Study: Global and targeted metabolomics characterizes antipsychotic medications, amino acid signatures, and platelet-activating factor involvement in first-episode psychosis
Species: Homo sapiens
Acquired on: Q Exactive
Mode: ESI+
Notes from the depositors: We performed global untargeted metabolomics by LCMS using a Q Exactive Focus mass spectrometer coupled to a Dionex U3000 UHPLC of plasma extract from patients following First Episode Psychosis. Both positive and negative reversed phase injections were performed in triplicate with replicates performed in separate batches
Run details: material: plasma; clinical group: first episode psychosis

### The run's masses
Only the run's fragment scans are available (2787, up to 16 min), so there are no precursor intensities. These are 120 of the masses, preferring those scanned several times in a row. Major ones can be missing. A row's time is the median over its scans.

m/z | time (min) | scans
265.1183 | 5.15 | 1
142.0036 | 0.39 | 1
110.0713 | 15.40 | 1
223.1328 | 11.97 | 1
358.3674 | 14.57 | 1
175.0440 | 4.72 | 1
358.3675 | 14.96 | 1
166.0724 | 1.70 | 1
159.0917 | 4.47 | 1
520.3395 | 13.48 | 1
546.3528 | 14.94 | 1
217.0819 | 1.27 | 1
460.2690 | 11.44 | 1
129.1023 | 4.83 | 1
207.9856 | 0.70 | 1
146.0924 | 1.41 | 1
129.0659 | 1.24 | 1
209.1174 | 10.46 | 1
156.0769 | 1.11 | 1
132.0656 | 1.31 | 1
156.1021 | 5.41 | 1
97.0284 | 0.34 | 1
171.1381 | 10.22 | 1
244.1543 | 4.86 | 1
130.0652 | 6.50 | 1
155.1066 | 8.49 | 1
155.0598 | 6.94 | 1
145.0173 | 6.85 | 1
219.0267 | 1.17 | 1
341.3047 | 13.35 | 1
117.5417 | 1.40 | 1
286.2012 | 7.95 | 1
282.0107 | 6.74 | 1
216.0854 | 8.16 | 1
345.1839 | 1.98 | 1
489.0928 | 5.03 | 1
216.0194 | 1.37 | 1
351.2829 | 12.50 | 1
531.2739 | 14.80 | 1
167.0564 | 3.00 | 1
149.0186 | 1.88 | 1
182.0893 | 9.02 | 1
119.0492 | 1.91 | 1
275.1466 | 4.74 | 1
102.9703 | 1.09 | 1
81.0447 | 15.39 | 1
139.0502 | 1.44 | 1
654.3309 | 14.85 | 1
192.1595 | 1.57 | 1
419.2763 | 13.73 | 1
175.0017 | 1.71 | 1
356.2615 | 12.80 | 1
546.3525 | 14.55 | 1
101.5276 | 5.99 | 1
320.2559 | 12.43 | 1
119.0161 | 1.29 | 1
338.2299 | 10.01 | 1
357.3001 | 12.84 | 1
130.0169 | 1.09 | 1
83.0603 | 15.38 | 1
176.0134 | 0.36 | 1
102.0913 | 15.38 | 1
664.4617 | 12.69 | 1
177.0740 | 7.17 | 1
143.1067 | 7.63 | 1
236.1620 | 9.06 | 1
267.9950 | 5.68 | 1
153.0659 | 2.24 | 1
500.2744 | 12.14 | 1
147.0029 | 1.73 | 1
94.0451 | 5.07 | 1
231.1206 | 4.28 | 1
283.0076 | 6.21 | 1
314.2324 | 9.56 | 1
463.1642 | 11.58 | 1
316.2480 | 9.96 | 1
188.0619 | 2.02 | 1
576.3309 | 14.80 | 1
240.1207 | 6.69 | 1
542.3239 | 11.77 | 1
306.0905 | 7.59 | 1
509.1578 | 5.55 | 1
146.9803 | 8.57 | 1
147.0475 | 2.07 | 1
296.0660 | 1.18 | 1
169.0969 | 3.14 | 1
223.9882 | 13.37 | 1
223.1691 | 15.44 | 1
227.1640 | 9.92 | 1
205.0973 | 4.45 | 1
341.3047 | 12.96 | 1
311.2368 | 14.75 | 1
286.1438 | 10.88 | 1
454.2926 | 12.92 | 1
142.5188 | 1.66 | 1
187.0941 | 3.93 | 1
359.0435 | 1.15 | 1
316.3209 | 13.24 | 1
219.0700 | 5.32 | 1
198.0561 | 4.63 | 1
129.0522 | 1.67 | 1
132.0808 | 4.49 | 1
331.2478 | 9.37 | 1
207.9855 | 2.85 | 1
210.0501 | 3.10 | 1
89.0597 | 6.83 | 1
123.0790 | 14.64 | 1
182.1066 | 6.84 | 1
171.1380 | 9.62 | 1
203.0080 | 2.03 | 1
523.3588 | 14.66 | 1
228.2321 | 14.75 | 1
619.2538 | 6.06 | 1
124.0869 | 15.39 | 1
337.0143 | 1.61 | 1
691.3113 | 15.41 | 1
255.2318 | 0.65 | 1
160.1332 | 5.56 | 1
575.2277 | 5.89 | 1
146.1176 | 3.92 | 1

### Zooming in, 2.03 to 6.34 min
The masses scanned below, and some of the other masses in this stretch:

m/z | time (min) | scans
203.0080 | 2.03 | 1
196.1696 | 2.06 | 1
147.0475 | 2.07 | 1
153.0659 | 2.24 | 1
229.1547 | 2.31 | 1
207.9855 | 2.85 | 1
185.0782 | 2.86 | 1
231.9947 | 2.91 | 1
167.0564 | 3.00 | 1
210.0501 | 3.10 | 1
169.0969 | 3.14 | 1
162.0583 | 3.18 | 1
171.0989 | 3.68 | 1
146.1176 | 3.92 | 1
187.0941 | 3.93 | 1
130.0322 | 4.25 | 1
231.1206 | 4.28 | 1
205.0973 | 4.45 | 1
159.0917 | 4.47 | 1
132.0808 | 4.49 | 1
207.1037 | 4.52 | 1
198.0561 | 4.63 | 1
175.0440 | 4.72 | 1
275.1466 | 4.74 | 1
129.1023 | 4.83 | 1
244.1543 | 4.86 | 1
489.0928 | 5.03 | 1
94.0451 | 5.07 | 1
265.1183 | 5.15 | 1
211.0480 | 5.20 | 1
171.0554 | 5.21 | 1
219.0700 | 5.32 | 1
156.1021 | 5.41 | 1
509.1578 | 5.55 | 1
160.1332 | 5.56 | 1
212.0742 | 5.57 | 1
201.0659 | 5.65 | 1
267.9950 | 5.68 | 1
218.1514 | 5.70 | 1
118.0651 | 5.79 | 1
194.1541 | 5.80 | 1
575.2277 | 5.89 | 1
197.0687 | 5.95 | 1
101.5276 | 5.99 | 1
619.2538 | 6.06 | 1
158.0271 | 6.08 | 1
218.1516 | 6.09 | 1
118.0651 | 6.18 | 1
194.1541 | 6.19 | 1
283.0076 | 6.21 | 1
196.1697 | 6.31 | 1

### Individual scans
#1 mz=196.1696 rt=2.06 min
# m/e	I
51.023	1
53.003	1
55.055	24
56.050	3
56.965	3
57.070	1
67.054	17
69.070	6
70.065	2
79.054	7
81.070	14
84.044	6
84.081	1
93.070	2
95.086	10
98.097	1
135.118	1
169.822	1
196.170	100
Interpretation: Likely formula C12H21NO ([M+H]+, ion C12H22NO+). Estimated probability 0.74.
Peaks:
  196.170 = precursor
  135.118 = C10H15+ (C2H7NO lost)
  98.097 = C6H12N+ (C6H10O lost)
  95.086 = C7H11+
  93.070 = C7H9+
  84.081 = C5H10N+
  84.044 = C4H6NO+
  81.070 = C6H9+
  79.054 = C6H7+
  70.065 = C4H8N+
  69.070 = C5H9+
  67.054 = C5H7+
  57.070 = C4H9+
  56.050 = C3H6N+
  55.055 = C4H7+
  53.003 = C3HO+
  51.023 = C4H3+
Candidates for C12H21NO [M+H]+, with the chance of each:
  5-[(E)-oct-1-enyl]pyrrolidin-2-one, CCCCCCC=CC1CCC(=O)N1 (16%)
  none of these (84%)

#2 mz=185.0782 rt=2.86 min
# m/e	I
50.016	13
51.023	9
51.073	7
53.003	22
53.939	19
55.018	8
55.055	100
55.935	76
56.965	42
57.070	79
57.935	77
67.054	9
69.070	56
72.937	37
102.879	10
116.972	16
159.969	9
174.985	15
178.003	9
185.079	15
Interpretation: Tentative composition C7H14NaO4+.

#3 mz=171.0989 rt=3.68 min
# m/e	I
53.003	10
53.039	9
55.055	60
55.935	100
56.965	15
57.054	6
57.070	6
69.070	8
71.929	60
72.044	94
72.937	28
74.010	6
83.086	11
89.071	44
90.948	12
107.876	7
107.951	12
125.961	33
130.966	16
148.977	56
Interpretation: Small ions: 57.070 C4H9+.

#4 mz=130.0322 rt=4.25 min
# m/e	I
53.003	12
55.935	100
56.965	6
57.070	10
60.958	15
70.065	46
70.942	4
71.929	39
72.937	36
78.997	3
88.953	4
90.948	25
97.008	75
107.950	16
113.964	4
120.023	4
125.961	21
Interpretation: Small ions: 70.065 C4H8N+.

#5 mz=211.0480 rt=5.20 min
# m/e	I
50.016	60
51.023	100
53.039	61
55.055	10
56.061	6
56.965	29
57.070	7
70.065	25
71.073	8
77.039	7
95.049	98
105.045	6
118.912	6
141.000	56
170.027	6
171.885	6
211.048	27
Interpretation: Small ions: 105.045 C6H5N2+, 95.049 C6H7O+, 77.039 C6H5+, 70.065 C4H8N+, 57.070 C4H9+, 55.055 C4H7+, 53.039 C4H5+, 51.023 C4H3+.

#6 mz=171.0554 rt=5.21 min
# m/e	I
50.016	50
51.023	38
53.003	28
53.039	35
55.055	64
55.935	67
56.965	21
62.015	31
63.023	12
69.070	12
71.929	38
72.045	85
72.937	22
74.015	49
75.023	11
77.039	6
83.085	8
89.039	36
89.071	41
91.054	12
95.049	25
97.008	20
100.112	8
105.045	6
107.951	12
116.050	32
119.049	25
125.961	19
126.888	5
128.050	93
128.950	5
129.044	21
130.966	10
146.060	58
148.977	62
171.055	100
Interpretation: Tentative composition C10H7N2O+.

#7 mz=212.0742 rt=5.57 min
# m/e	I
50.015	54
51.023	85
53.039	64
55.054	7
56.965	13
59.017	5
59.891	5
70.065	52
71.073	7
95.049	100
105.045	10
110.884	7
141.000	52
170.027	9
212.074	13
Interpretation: Tentative composition C10H14NO2S+. Estimated probability 0.54.
Peaks:
  212.074 = precursor
  170.027 = C7H8NO2S+ (C3H6 lost)
  141.000 = C6H5O2S+ (C4H9N lost)
  95.049 = C6H7O+
  70.065 = C4H8N+
  55.054 = C4H7+
  53.039 = C4H5+
  51.023 = C4H3+
  50.015 = C4H2+•
Candidates for C10H13NO2S [M+H]+, with the chance of each:
  1-(benzenesulfonyl)pyrrolidine, O=S(=O)(c1ccccc1)N1CCCC1 (44%)
  none of these (56%)

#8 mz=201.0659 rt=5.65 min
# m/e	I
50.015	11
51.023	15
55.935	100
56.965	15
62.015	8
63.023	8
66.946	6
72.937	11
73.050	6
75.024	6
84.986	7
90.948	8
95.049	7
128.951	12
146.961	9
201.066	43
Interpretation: Small ions: 95.049 C6H7O+, 63.023 C5H3+, 51.023 C4H3+.

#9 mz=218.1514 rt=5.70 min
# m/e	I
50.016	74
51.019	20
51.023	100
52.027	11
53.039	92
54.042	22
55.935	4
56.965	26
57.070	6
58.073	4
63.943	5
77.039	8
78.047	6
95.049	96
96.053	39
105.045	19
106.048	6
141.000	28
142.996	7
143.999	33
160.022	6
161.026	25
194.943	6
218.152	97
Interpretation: Ion formula C12H21NNaO+; adduct and structure open. This ion alone may not settle the call. Estimated probability 0.97.
Peaks:
  218.152 = precursor
  95.049 = C6H7O+
  77.039 = C6H5+
  57.070 = C4H9+
  53.039 = C4H5+
  51.023 = C4H3+
  50.016 = C4H2+•

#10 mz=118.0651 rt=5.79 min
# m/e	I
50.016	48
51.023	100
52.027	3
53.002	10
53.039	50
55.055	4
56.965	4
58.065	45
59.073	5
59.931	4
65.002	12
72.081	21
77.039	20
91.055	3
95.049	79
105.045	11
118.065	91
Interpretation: Ion formula C8H8N+; adduct and structure open. Estimated probability 0.99.
Peaks:
  118.065 = precursor
  77.039 = C6H5+ (C2H3N lost)
  53.039 = C4H5+ (C4H3N lost)
  51.023 = C4H3+ (C4H5N lost)
  50.016 = C4H2+•

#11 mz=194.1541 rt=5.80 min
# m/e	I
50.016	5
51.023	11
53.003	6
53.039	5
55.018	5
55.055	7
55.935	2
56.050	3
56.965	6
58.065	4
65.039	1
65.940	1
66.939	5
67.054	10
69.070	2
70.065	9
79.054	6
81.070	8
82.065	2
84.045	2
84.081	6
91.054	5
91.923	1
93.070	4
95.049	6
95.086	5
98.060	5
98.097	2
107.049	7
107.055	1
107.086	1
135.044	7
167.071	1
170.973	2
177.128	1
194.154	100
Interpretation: Ion formula C12H20NO+; adduct and structure open. Estimated probability 0.98.
Peaks:
  194.154 = precursor
  177.128 = C12H17O+ (NH3 lost)
  107.086 = C8H11+ (C4H9NO lost)
  107.049 = C7H7O+ (C5H13N lost)
  98.097 = C6H12N+ (C6H8O lost)
  98.060 = C5H8NO+ (C7H12 lost)
  95.086 = C7H11+ (C5H9NO lost)
  95.049 = C6H7O+ (C6H13N lost)
  93.070 = C7H9+
  91.054 = C7H7+
  84.081 = C5H10N+
  84.045 = C4H6NO+
  82.065 = C5H8N+
  81.070 = C6H9+
  79.054 = C6H7+
  70.065 = C4H8N+
  69.070 = C5H9+
  67.054 = C5H7+
  65.039 = C5H5+
  58.065 = C3H8N+
  56.050 = C3H6N+
  55.055 = C4H7+
  55.018 = C3H3O+
  53.039 = C4H5+
  53.003 = C3HO+
  51.023 = C4H3+
  50.016 = C4H2+•
Candidates for C12H19NO [M+H]+, with the chance of each:
  1-azatricyclo[7.3.1.05,13]tridecan-2-one, O=C1CCC2CCCC3CCCN1C32 (19%)
  none of these (81%)

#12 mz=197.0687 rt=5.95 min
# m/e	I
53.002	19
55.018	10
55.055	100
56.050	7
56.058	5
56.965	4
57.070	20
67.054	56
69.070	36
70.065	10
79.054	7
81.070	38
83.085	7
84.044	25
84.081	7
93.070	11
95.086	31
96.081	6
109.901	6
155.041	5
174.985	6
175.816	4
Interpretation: Small ions: 93.070 C7H9+, 84.081 C5H10N+, 84.044 C4H6NO+, 81.070 C6H9+, 79.054 C6H7+, 70.065 C4H8N+, 67.054 C5H7+, 57.070 C4H9+, 56.050 C3H6N+, 55.055 C4H7+, 55.018 C3H3O+. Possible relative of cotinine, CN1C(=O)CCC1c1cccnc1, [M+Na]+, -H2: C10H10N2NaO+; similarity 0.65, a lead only.

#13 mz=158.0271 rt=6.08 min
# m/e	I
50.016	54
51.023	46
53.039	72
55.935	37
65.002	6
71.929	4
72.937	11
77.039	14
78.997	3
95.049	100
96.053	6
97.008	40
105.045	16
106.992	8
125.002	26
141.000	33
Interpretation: Formula C6H7NO2S, ion [M+H]+. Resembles Benzenesulfonamide (S(N)(=O)(=O)c1ccccc1) but not peak for peak; possibly an isomer.
Peaks:
  95.049 = C6H7O+ (HNOS lost)
  77.039 = C6H5+ (H3NO2S lost)
  65.002 = C4HO+ (C2H7NOS lost)
  53.039 = C4H5+
  51.023 = C4H3+
  50.016 = C4H2+•

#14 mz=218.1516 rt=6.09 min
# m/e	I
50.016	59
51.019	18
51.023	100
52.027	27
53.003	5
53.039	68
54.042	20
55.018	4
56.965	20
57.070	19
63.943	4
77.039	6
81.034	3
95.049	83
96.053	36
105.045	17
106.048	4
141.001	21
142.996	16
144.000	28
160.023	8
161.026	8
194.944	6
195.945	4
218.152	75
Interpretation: Ion formula C12H21NNaO+; adduct and structure open. This ion alone may not settle the call. Estimated probability 0.96.
Peaks:
  218.152 = precursor
  95.049 = C6H7O+
  77.039 = C6H5+
  57.070 = C4H9+
  53.039 = C4H5+
  53.003 = C3HO+
  51.023 = C4H3+
  50.016 = C4H2+•

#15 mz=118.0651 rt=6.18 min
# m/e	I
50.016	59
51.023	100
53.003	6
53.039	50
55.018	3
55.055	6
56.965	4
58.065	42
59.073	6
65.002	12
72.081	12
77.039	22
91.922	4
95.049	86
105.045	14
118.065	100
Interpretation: Ion formula C8H8N+; adduct and structure open. Estimated probability 0.99.
Peaks:
  118.065 = precursor
  77.039 = C6H5+ (C2H3N lost)
  53.039 = C4H5+ (C4H3N lost)
  51.023 = C4H3+ (C4H5N lost)
  50.016 = C4H2+•

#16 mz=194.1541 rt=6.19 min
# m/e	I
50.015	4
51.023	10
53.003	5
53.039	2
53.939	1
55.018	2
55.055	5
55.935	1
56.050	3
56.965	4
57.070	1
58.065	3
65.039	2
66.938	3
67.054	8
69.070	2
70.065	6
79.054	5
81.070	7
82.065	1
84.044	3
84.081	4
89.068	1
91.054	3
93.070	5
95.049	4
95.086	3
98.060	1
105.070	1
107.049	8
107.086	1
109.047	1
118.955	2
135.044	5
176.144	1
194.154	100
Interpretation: Tentative composition C12H20NO+. Estimated probability 0.75.
Peaks:
  194.154 = precursor
  176.144 = C12H18N+ (H2O lost)
  107.086 = C8H11+ (C4H9NO lost)
  107.049 = C7H7O+ (C5H13N lost)
  105.070 = C8H9+ (C4H11NO lost)
  98.060 = C5H8NO+ (C7H12 lost)
  95.086 = C7H11+ (C5H9NO lost)
  95.049 = C6H7O+ (C6H13N lost)
  93.070 = C7H9+
  91.054 = C7H7+
  84.081 = C5H10N+
  84.044 = C4H6NO+
  82.065 = C5H8N+
  81.070 = C6H9+
  79.054 = C6H7+
  70.065 = C4H8N+
  69.070 = C5H9+
  67.054 = C5H7+
  65.039 = C5H5+
  58.065 = C3H8N+
  57.070 = C4H9+
  56.050 = C3H6N+
  55.055 = C4H7+
  55.018 = C3H3O+
  53.039 = C4H5+
  53.003 = C3HO+
  51.023 = C4H3+
  50.015 = C4H2+•

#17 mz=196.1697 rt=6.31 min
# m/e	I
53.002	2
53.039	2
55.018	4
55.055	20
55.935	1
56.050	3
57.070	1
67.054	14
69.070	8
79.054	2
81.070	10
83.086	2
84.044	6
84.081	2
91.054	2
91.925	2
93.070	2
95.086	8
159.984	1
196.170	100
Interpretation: Likely formula C12H21NO ([M+H]+, ion C12H22NO+). Estimated probability 0.75.
Peaks:
  196.170 = precursor
  95.086 = C7H11+
  93.070 = C7H9+
  91.054 = C7H7+
  84.081 = C5H10N+
  84.044 = C4H6NO+
  83.086 = C6H11+
  81.070 = C6H9+
  79.054 = C6H7+
  69.070 = C5H9+
  67.054 = C5H7+
  57.070 = C4H9+
  56.050 = C3H6N+
  55.055 = C4H7+
  55.018 = C3H3O+
  53.039 = C4H5+
  53.002 = C3HO+
Candidates for C12H21NO [M+H]+, with the chance of each:
  5-[(E)-oct-1-enyl]pyrrolidin-2-one, CCCCCCC=CC1CCC(=O)N1 (16%)
  none of these (84%)

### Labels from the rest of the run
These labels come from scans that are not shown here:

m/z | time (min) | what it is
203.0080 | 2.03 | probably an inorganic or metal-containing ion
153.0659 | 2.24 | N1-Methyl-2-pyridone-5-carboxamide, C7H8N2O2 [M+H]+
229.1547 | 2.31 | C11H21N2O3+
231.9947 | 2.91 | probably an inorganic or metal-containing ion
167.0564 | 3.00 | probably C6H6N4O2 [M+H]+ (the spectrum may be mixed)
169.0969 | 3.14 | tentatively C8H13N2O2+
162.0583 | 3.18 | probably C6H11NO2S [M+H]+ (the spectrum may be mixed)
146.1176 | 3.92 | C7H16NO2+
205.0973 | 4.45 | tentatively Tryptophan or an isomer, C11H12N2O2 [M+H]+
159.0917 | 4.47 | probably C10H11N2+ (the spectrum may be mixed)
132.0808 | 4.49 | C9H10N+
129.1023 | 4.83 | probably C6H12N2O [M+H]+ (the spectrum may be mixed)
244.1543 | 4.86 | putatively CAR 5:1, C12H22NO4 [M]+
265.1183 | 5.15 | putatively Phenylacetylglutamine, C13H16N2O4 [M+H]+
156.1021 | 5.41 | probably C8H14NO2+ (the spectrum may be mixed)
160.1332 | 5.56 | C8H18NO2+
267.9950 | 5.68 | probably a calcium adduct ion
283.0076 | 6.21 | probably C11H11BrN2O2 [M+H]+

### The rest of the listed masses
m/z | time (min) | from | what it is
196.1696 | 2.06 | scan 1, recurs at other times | probably C12H21NO [M+H]+ (perhaps background, or a peak's tail)
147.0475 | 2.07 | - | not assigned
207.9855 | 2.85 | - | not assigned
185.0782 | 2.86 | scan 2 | tentatively C7H14NaO4+
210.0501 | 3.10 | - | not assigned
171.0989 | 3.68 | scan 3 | not assigned
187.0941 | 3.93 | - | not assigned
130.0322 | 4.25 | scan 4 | not assigned
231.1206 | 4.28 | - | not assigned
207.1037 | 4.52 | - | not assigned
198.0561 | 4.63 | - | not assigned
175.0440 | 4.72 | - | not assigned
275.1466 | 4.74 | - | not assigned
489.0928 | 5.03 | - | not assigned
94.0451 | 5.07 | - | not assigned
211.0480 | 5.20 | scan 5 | not assigned
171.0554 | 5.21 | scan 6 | tentatively C10H7N2O+
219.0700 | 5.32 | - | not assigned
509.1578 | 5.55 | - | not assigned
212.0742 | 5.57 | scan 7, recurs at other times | tentatively C10H14NO2S+ (perhaps background, or a peak's tail)
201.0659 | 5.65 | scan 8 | not assigned
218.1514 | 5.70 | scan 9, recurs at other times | probably C12H21NNaO+ (perhaps background, or a peak's tail)
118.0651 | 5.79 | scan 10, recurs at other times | C8H8N+ (perhaps background, or a peak's tail)
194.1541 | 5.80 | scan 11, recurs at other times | C12H20NO+ (perhaps background, or a peak's tail)
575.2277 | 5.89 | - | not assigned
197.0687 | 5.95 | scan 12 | not assigned
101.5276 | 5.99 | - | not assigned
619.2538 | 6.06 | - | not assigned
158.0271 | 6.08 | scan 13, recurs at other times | tentatively Benzenesulfonamide or an isomer, C6H7NO2S [M+H]+ (perhaps background, or a peak's tail)
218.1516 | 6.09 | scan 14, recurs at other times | probably C12H21NNaO+ (perhaps background, or a peak's tail)
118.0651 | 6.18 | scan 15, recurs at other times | C8H8N+ (perhaps background, or a peak's tail)
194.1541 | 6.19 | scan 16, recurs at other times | tentatively C12H20NO+ (perhaps background, or a peak's tail)
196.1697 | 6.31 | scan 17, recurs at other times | probably C12H21NO [M+H]+ (perhaps background, or a peak's tail)